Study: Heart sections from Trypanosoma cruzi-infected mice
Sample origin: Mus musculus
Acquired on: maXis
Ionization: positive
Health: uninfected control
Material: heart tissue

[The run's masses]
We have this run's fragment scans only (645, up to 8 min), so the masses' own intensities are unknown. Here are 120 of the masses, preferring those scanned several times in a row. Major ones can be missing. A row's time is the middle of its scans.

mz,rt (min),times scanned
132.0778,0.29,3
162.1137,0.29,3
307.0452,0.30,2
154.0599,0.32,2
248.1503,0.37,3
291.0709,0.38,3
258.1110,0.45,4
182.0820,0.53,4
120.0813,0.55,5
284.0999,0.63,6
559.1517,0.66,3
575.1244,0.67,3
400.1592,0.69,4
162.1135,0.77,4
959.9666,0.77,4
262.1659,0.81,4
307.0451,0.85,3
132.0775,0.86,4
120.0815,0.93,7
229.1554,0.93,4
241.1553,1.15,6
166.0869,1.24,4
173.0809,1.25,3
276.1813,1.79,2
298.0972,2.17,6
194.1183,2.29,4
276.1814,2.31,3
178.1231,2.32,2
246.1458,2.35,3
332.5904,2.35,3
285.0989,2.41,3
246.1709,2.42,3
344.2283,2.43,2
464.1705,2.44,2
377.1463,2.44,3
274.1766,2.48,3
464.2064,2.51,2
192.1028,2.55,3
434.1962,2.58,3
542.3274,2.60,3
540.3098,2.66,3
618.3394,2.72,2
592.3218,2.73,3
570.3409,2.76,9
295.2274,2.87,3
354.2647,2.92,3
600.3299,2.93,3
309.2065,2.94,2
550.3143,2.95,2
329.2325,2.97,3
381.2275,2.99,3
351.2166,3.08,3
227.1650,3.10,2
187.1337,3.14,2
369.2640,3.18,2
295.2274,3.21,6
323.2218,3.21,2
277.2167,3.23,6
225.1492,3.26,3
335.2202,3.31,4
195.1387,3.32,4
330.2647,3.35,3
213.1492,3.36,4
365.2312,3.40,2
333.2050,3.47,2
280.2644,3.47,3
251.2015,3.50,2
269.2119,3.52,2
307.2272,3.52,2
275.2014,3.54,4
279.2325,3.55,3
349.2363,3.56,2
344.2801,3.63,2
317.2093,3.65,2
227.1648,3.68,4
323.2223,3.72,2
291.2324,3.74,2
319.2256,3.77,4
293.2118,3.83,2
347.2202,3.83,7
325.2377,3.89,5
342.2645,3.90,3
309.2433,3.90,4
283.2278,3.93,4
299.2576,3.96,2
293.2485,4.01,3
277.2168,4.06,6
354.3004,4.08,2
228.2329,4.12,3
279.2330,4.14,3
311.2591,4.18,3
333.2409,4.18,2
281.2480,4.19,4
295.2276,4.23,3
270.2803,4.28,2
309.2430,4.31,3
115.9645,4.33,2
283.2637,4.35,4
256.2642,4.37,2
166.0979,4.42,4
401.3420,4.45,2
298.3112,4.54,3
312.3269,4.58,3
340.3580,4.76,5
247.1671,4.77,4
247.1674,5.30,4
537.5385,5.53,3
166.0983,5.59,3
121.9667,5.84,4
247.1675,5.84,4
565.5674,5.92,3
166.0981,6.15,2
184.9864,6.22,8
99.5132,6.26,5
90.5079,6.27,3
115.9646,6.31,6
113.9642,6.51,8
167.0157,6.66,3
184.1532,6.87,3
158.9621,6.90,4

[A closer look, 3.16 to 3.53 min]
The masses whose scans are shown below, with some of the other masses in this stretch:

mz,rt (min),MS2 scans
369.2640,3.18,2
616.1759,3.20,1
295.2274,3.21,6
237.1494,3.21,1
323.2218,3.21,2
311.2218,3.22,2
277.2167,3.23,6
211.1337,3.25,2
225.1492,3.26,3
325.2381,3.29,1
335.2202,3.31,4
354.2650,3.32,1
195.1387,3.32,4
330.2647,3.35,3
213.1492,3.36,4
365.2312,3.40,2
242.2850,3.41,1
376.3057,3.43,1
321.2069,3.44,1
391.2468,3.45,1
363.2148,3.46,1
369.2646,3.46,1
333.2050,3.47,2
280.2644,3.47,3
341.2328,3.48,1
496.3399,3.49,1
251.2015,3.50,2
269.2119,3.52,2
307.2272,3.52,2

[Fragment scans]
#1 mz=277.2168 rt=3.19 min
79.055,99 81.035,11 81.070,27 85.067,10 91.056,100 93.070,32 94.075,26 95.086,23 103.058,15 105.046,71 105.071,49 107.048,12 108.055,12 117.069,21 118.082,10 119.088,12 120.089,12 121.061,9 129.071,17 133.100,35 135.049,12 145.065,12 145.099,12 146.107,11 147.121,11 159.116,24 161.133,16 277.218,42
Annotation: Ion formula C18H29O2+; adduct and structure open.
Peak assignments: m/z 79.055 C6H7+ (loss of C12H22O2); m/z 81.035 C5H5O+ (loss of C13H24O); m/z 81.070 C6H9+ (loss of C12H20O2); m/z 91.056 C7H7+ (loss of C11H22O2); m/z 93.070 C7H9+ (loss of C11H20O2); m/z 95.086 C7H11+ (loss of C11H18O2); m/z 105.071 C8H9+ (loss of C10H20O2); m/z 117.069 C9H9+ (loss of C9H20O2); m/z 129.071 C10H9+; m/z 133.100 C10H13+ (loss of C8H16O2); m/z 145.065 C10H9O+; m/z 159.116 C12H15+ (loss of C6H14O2); m/z 161.133 C12H17+ (loss of C6H12O2); m/z 277.218 precursor
Ranked candidates for C18H28O2 [M+H]+: Bolandiol, CC12CCC3C4CCC(O)C=C4CCC3C1CCC2O, p=0.10; 19-Nor-5-androstenediol, CC12CCC3C4CCC(O)CC4=CCC3C1CCC2O, p=0.09; CC12CCC3C(CCC4COCCC43C)C1CCC2=O, p=0.04; none of these, p=0.77

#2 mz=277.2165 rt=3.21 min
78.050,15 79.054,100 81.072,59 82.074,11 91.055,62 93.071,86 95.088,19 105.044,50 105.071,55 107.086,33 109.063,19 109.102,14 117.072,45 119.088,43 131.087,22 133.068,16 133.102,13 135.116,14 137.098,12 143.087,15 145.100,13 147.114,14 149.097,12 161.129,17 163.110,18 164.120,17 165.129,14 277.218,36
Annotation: Ion formula C18H29O2+; adduct and structure open.
Peak assignments: m/z 79.054 C6H7+ (loss of C12H22O2); m/z 91.055 C7H7+ (loss of C11H22O2); m/z 93.071 C7H9+ (loss of C11H20O2); m/z 105.071 C8H9+ (loss of C10H20O2); m/z 107.086 C8H11+ (loss of C10H18O2); m/z 109.063 C7H9O+ (loss of C11H20O); m/z 109.102 C8H13+ (loss of C10H16O2); m/z 131.087 C10H11+ (loss of C8H18O2); m/z 133.102 C10H13+ (loss of C8H16O2); m/z 135.116 C10H15+ (loss of C8H14O2); m/z 137.098 C9H13O+ (loss of C9H16O); m/z 143.087 C11H11+; m/z 145.100 C11H13+ (loss of C7H16O2); m/z 149.097 C10H13O+ (loss of C8H16O); m/z 165.129 C11H17O+ (loss of C7H12O); m/z 277.218 precursor

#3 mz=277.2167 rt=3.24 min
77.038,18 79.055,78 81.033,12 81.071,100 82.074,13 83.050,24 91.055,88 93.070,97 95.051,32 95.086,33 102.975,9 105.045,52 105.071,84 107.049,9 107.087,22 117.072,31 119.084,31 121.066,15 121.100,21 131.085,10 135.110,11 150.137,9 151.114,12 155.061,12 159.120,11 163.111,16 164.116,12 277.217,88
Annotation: Ion formula C18H29O2+; adduct and structure open.
Peak assignments: m/z 77.038 C6H5+; m/z 79.055 C6H7+ (loss of C12H22O2); m/z 81.033 C5H5O+ (loss of C13H24O); m/z 81.071 C6H9+ (loss of C12H20O2); m/z 83.050 C5H7O+ (loss of C13H22O); m/z 91.055 C7H7+ (loss of C11H22O2); m/z 93.070 C7H9+ (loss of C11H20O2); m/z 95.086 C7H11+ (loss of C11H18O2); m/z 105.071 C8H9+ (loss of C10H20O2); m/z 107.087 C8H11+ (loss of C10H18O2); m/z 121.066 C8H9O+ (loss of C10H20O); m/z 121.100 C9H13+ (loss of C9H16O2); m/z 131.085 C10H11+ (loss of C8H18O2); m/z 163.111 C11H15O+ (loss of C7H14O); m/z 277.217 precursor

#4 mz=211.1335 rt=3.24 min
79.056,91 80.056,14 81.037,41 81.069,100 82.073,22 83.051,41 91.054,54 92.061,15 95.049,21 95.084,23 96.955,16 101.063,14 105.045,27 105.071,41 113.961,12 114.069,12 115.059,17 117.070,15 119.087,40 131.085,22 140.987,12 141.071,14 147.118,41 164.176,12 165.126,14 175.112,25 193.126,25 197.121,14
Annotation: Ion formula C12H19O3+; adduct and structure open.
Peak assignments: m/z 79.056 C6H7+ (loss of C6H12O3); m/z 81.069 C6H9+ (loss of C6H10O3); m/z 91.054 C7H7+ (loss of C5H12O3); m/z 95.049 C6H7O+ (loss of C6H12O2); m/z 95.084 C7H11+ (loss of C5H8O3); m/z 105.071 C8H9+ (loss of C4H10O3); m/z 117.070 C9H9+; m/z 119.087 C9H11+ (loss of C3H8O3); m/z 131.085 C10H11+; m/z 141.071 C11H9+; m/z 147.118 C11H15+ (loss of CH2O2 + H2O); m/z 165.126 C11H17O+ (loss of CH2O2); m/z 175.112 C12H15O+ (loss of 2 H2O)
Ranked candidates for C12H18O3 [M+H]+: Jasmonic acid, CCC=CCC1C(=O)CCC1CC(=O)O, p=0.17; none of these, p=0.83

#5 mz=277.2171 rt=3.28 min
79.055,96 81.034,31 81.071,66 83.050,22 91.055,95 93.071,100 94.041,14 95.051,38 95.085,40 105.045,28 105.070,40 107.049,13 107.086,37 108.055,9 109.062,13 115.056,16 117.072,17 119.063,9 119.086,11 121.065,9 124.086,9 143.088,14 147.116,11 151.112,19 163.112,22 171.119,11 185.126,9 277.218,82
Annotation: Ion formula C18H29O2+; adduct and structure open.
Peak assignments: m/z 79.055 C6H7+ (loss of C12H22O2); m/z 81.034 C5H5O+ (loss of C13H24O); m/z 81.071 C6H9+ (loss of C12H20O2); m/z 83.050 C5H7O+ (loss of C13H22O); m/z 91.055 C7H7+ (loss of C11H22O2); m/z 93.071 C7H9+ (loss of C11H20O2); m/z 95.051 C6H7O+ (loss of C12H22O); m/z 95.085 C7H11+ (loss of C11H18O2); m/z 105.070 C8H9+ (loss of C10H20O2); m/z 107.049 C7H7O+ (loss of C11H22O); m/z 107.086 C8H11+ (loss of C10H18O2); m/z 119.086 C9H11+ (loss of C9H18O2); m/z 121.065 C8H9O+ (loss of C10H20O); m/z 147.116 C11H15+ (loss of C7H14O2); m/z 151.112 C10H15O+ (loss of C8H14O); m/z 163.112 C11H15O+ (loss of C7H14O); m/z 277.218 precursor

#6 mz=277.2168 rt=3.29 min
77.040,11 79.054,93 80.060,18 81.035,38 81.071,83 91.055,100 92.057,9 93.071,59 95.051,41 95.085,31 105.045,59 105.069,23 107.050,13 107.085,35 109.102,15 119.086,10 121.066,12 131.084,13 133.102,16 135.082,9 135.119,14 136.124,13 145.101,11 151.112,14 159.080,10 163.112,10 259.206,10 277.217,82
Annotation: Ion formula C18H29O2+; adduct and structure open.
Peak assignments: m/z 77.040 C6H5+; m/z 79.054 C6H7+ (loss of C12H22O2); m/z 81.035 C5H5O+ (loss of C13H24O); m/z 81.071 C6H9+ (loss of C12H20O2); m/z 91.055 C7H7+ (loss of C11H22O2); m/z 93.071 C7H9+ (loss of C11H20O2); m/z 95.051 C6H7O+ (loss of C12H22O); m/z 95.085 C7H11+ (loss of C11H18O2); m/z 105.069 C8H9+ (loss of C10H20O2); m/z 107.085 C8H11+ (loss of C10H18O2); m/z 109.102 C8H13+ (loss of C10H16O2); m/z 119.086 C9H11+ (loss of C9H18O2); m/z 121.066 C8H9O+ (loss of C10H20O); m/z 133.102 C10H13+ (loss of C8H16O2); m/z 135.082 C9H11O+ (loss of C9H18O); m/z 145.101 C11H13+ (loss of C7H16O2); m/z 151.112 C10H15O+ (loss of C8H14O); m/z 163.112 C11H15O+ (loss of C7H14O); m/z 259.206 C18H27O+ (loss of H2O); m/z 277.217 precursor

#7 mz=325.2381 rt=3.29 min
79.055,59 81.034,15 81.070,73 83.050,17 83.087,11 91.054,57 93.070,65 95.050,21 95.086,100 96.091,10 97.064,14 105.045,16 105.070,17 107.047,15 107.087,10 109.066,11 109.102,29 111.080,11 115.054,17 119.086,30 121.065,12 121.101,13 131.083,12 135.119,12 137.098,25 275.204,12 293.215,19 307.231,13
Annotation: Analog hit: 15(S)-15-methyl Prostaglandin E1 | CCCCCC(C)(O)C=CC1C(O)CC(=O)C1CCCCCCC(=O)O | [M+H-H2O]+ | delta -26.0157 | -C2H2. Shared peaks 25, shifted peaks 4. Ion formula C19H33O4+. The scaffold is a hypothesis.
Peak assignments: m/z 79.055 C6H7+; m/z 81.034 C5H5O+; m/z 81.070 C6H9+; m/z 83.050 C5H7O+; m/z 83.087 C6H11+; m/z 91.054 C7H7+; m/z 93.070 C7H9+; m/z 95.050 C6H7O+; m/z 95.086 C7H11+; m/z 105.070 C8H9+; m/z 107.087 C8H11+; m/z 109.066 C7H9O+; m/z 109.102 C8H13+; m/z 115.054 C9H7+; m/z 119.086 C9H11+; m/z 121.065 C8H9O+; m/z 121.101 C9H13+

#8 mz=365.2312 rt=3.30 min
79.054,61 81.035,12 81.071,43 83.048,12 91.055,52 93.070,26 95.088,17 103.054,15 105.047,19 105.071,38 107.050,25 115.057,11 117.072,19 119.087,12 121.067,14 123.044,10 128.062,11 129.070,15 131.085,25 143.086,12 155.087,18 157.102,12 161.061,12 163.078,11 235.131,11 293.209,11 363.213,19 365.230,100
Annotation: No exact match. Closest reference: 15-keto Prostaglandin E1, CCCCCC(=O)C=CC1C(O)CC(=O)C1CCCCCCC(=O)O ([M+H-H2O]+ 335.2217), shifted by +30.0106 (+CH2O). (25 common, 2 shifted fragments) Ion formula C21H33O5+. The formula is firmer than the structure.
Peak assignments: m/z 79.054 C6H7+; m/z 81.035 C5H5O+; m/z 81.071 C6H9+; m/z 83.048 C5H7O+; m/z 91.055 C7H7+; m/z 93.070 C7H9+; m/z 103.054 C8H7+; m/z 105.071 C8H9+; m/z 107.050 C7H7O+; m/z 119.087 C9H11+; m/z 121.067 C8H9O+; m/z 129.070 C10H9+; m/z 131.085 C10H11+; m/z 143.086 C11H11+; m/z 155.087 C12H11+; m/z 365.230 precursor

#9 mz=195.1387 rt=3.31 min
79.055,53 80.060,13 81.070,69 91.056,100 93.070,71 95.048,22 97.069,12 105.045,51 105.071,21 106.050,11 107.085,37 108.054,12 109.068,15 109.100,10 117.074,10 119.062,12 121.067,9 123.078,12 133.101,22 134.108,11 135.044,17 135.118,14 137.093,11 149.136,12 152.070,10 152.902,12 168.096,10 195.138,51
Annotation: Ion formula C12H19O2+; adduct and structure open.
Peak assignments: m/z 79.055 C6H7+ (loss of C6H12O2); m/z 81.070 C6H9+ (loss of C6H10O2); m/z 91.056 C7H7+ (loss of C5H12O2); m/z 93.070 C7H9+ (loss of C5H10O2); m/z 105.071 C8H9+ (loss of C4H10O2); m/z 107.085 C8H11+ (loss of C4H8O2); m/z 121.067 C8H9O+ (loss of C4H10O); m/z 133.101 C10H13+ (loss of C2H6O2); m/z 135.118 C10H15+ (loss of C2H4O2); m/z 195.138 precursor

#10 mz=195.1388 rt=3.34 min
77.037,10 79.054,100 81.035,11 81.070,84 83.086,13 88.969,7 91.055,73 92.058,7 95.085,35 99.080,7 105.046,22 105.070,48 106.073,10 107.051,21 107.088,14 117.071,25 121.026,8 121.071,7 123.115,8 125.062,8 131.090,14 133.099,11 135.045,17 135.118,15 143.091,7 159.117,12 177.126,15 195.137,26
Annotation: Ion formula C12H19O2+; adduct and structure open.
Peak assignments: m/z 79.054 C6H7+ (loss of C6H12O2); m/z 81.035 C5H5O+ (loss of C7H14O); m/z 81.070 C6H9+ (loss of C6H10O2); m/z 83.086 C6H11+ (loss of C6H8O2); m/z 91.055 C7H7+ (loss of C5H12O2); m/z 95.085 C7H11+ (loss of C5H8O2); m/z 99.080 C6H11O+ (loss of C6H8O); m/z 105.070 C8H9+ (loss of C4H10O2); m/z 107.051 C7H7O+ (loss of C5H12O); m/z 117.071 C9H9+; m/z 135.118 C10H15+ (loss of C2H4O2); m/z 159.117 C12H15+ (loss of 2 H2O); m/z 177.126 C12H17O+ (loss of H2O); m/z 195.137 precursor

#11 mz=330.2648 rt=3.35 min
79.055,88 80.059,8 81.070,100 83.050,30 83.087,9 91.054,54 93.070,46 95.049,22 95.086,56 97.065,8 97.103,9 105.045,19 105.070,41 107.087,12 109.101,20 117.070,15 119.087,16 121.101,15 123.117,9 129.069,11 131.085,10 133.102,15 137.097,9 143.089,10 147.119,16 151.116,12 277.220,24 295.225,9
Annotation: Likely formula C18H32O4 ([M+NH4]+, ion C18H36NO4+).
Peak assignments: m/z 79.055 C6H7+; m/z 81.070 C6H9+; m/z 83.050 C5H7O+; m/z 83.087 C6H11+; m/z 91.054 C7H7+; m/z 93.070 C7H9+; m/z 95.049 C6H7O+; m/z 95.086 C7H11+; m/z 97.065 C6H9O+; m/z 105.070 C8H9+; m/z 107.087 C8H11+; m/z 109.101 C8H13+; m/z 117.070 C9H9+; m/z 119.087 C9H11+; m/z 121.101 C9H13+; m/z 123.117 C9H15+; m/z 129.069 C10H9+; m/z 131.085 C10H11+; m/z 133.102 C10H13+; m/z 137.097 C9H13O+; m/z 147.119 C11H15+; m/z 295.225 C18H31O3+ (loss of H2O + NH3)

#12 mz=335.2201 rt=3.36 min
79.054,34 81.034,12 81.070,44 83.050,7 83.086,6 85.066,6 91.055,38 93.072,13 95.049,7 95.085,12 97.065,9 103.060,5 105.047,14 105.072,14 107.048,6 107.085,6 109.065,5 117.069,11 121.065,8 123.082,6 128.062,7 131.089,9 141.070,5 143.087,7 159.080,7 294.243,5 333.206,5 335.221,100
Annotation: Comes out with scan 11, and together they fit one molecule, C18H32O4, as [M+NH4]+ there and [M+Na]+ here. From this scan alone: Ion formula C20H31O4+; adduct and structure open.
Peak assignments: m/z 79.054 C6H7+; m/z 81.034 C5H5O+; m/z 81.070 C6H9+; m/z 83.050 C5H7O+; m/z 83.086 C6H11+; m/z 85.066 C5H9O+; m/z 91.055 C7H7+; m/z 93.072 C7H9+; m/z 95.049 C6H7O+; m/z 95.085 C7H11+; m/z 97.065 C6H9O+; m/z 105.072 C8H9+; m/z 107.048 C7H7O+; m/z 107.085 C8H11+; m/z 109.065 C7H9O+; m/z 117.069 C9H9+; m/z 121.065 C8H9O+; m/z 123.082 C8H11O+; m/z 141.070 C11H9+; m/z 143.087 C11H11+ (loss of C9H20O4); m/z 159.080 C11H11O+ (loss of C9H20O3); m/z 335.221 precursor

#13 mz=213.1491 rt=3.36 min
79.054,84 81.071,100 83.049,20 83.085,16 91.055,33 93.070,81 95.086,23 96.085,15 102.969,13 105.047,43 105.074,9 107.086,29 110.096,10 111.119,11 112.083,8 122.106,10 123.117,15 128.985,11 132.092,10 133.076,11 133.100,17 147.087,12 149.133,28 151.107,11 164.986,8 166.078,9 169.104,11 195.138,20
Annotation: Ion formula C12H21O3+; adduct and structure open.
Peak assignments: m/z 79.054 C6H7+ (loss of C6H14O3); m/z 81.071 C6H9+ (loss of C6H12O3); m/z 83.049 C5H7O+ (loss of C7H14O2); m/z 83.085 C6H11+ (loss of C6H10O3); m/z 91.055 C7H7+; m/z 93.070 C7H9+ (loss of C5H12O3); m/z 95.086 C7H11+ (loss of C5H10O3); m/z 107.086 C8H11+ (loss of C4H10O3); m/z 123.117 C9H15+ (loss of C3H6O3); m/z 133.100 C10H13+; m/z 149.133 C11H17+ (loss of CH2O2 + H2O); m/z 195.138 C12H19O2+ (loss of H2O)

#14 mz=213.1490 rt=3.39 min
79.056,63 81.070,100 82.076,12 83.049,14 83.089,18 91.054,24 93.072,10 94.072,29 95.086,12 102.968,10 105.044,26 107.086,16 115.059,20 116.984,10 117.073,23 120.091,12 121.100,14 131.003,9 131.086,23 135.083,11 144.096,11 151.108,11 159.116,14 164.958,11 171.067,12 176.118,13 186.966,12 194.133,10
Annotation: Ion formula C12H21O3+; adduct and structure open.
Peak assignments: m/z 79.056 C6H7+ (loss of C6H14O3); m/z 81.070 C6H9+ (loss of C6H12O3); m/z 83.049 C5H7O+ (loss of C7H14O2); m/z 91.054 C7H7+; m/z 95.086 C7H11+ (loss of C5H10O3); m/z 107.086 C8H11+ (loss of C4H10O3); m/z 121.100 C9H13+ (loss of C3H8O3); m/z 131.086 C10H11+; m/z 159.116 C12H15+ (loss of 3 H2O)

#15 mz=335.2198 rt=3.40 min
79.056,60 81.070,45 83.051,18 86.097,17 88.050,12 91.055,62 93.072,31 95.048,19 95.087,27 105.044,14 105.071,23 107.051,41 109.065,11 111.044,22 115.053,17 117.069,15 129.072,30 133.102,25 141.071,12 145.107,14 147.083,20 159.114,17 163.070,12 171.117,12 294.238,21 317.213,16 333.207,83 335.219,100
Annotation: Elutes with scan 11, and the two masses fit one molecule, C18H32O4, as [M+NH4]+ there and [M+Na]+ here. Going by this scan only: By mass alone: 171.117 C13H15+, 105.071 C8H9+, 91.055 C7H7+, 86.097 C5H12N+, 83.051 C5H7O+, 79.056 C6H7+. Commonly read as 91.055 (benzyl or tropylium), 86.097 (leucine or isoleucine immonium), though other structures fit.

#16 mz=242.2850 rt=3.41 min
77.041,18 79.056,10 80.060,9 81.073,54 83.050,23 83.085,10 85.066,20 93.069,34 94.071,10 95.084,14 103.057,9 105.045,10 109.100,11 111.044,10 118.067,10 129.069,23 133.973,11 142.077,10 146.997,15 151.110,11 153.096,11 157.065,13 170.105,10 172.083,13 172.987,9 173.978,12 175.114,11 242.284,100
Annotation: Tentative composition C16H36N+. Much of the strong signal is not assigned to this ion.

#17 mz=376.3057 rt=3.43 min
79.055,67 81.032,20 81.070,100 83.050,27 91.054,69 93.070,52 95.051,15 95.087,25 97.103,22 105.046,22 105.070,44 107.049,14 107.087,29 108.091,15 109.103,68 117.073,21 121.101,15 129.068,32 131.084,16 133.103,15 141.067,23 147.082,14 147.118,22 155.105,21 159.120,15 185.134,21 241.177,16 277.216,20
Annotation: By mass alone: 107.087 C8H11+, 105.070 C8H9+, 79.055 C6H7+.

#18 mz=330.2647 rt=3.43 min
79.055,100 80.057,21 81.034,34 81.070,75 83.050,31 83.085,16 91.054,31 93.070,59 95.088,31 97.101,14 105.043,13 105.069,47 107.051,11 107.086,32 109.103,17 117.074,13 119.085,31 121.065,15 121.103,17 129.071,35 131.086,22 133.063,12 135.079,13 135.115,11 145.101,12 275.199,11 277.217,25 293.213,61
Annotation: Likely formula C18H32O4 ([M+NH4]+, ion C18H36NO4+).
Peak assignments: m/z 79.055 C6H7+; m/z 81.034 C5H5O+; m/z 81.070 C6H9+; m/z 83.050 C5H7O+; m/z 83.085 C6H11+; m/z 91.054 C7H7+; m/z 93.070 C7H9+; m/z 97.101 C7H13+; m/z 105.069 C8H9+; m/z 107.086 C8H11+; m/z 119.085 C9H11+; m/z 121.065 C8H9O+; m/z 121.103 C9H13+; m/z 129.071 C10H9+; m/z 131.086 C10H11+; m/z 145.101 C11H13+; m/z 277.217 C18H29O2+ (loss of 2 H2O + NH3)

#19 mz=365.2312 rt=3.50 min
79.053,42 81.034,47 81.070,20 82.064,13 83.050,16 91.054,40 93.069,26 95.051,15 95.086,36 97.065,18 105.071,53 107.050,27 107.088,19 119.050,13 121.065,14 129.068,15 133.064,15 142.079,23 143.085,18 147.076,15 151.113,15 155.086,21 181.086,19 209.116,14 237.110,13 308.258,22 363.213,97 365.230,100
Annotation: Likely formula C21H32O5 ([M+H]+, ion C21H33O5+). A better scan would help confirm this.
Peak assignments: m/z 79.053 C6H7+; m/z 81.034 C5H5O+; m/z 81.070 C6H9+; m/z 83.050 C5H7O+; m/z 91.054 C7H7+; m/z 93.069 C7H9+; m/z 95.086 C7H11+; m/z 97.065 C6H9O+; m/z 105.071 C8H9+; m/z 107.050 C7H7O+; m/z 119.050 C8H7O+; m/z 121.065 C8H9O+; m/z 133.064 C9H9O+; m/z 143.085 C11H11+; m/z 151.113 C10H15O+; m/z 155.086 C12H11+; m/z 181.086 C10H13O3+ (loss of C11H20O2); m/z 209.116 C12H17O3+ (loss of C9H16O2); m/z 365.230 precursor

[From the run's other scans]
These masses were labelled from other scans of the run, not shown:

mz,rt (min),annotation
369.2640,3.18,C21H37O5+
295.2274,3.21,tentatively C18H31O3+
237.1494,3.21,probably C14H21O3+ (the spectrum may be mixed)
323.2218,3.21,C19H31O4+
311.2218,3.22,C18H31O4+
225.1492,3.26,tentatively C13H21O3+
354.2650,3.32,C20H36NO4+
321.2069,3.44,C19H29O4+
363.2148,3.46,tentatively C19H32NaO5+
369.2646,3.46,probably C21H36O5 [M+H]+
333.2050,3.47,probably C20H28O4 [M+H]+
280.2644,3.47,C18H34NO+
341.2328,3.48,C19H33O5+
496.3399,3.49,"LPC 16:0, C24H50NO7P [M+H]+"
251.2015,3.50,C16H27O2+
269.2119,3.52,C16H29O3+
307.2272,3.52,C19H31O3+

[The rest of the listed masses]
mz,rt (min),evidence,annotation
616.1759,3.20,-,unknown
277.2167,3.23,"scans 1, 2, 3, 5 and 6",C18H29O2+
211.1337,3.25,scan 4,C12H19O3+
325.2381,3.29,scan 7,C19H33O4+
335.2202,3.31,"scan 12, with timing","C20H31O4+, though it may just be [M+Na]+ of the molecule that gives 330.2647 (C18H32O4)"
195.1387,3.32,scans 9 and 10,C12H19O2+
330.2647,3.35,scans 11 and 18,probably C18H32O4 [M+NH4]+
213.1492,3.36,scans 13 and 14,C12H21O3+
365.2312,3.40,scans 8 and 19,probably C21H32O5 [M+H]+
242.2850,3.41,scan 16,tentatively C16H36N+ (the spectrum may be mixed)
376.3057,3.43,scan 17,unknown
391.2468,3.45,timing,probably [M+Na]+ of the molecule that gives 369.2646 (C21H36O5)

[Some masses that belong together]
- At 3.46 min, 2 masses probably come from one molecule, C21H36O5: 369.2646 [M+H]+ and 391.2468 [M+Na]+.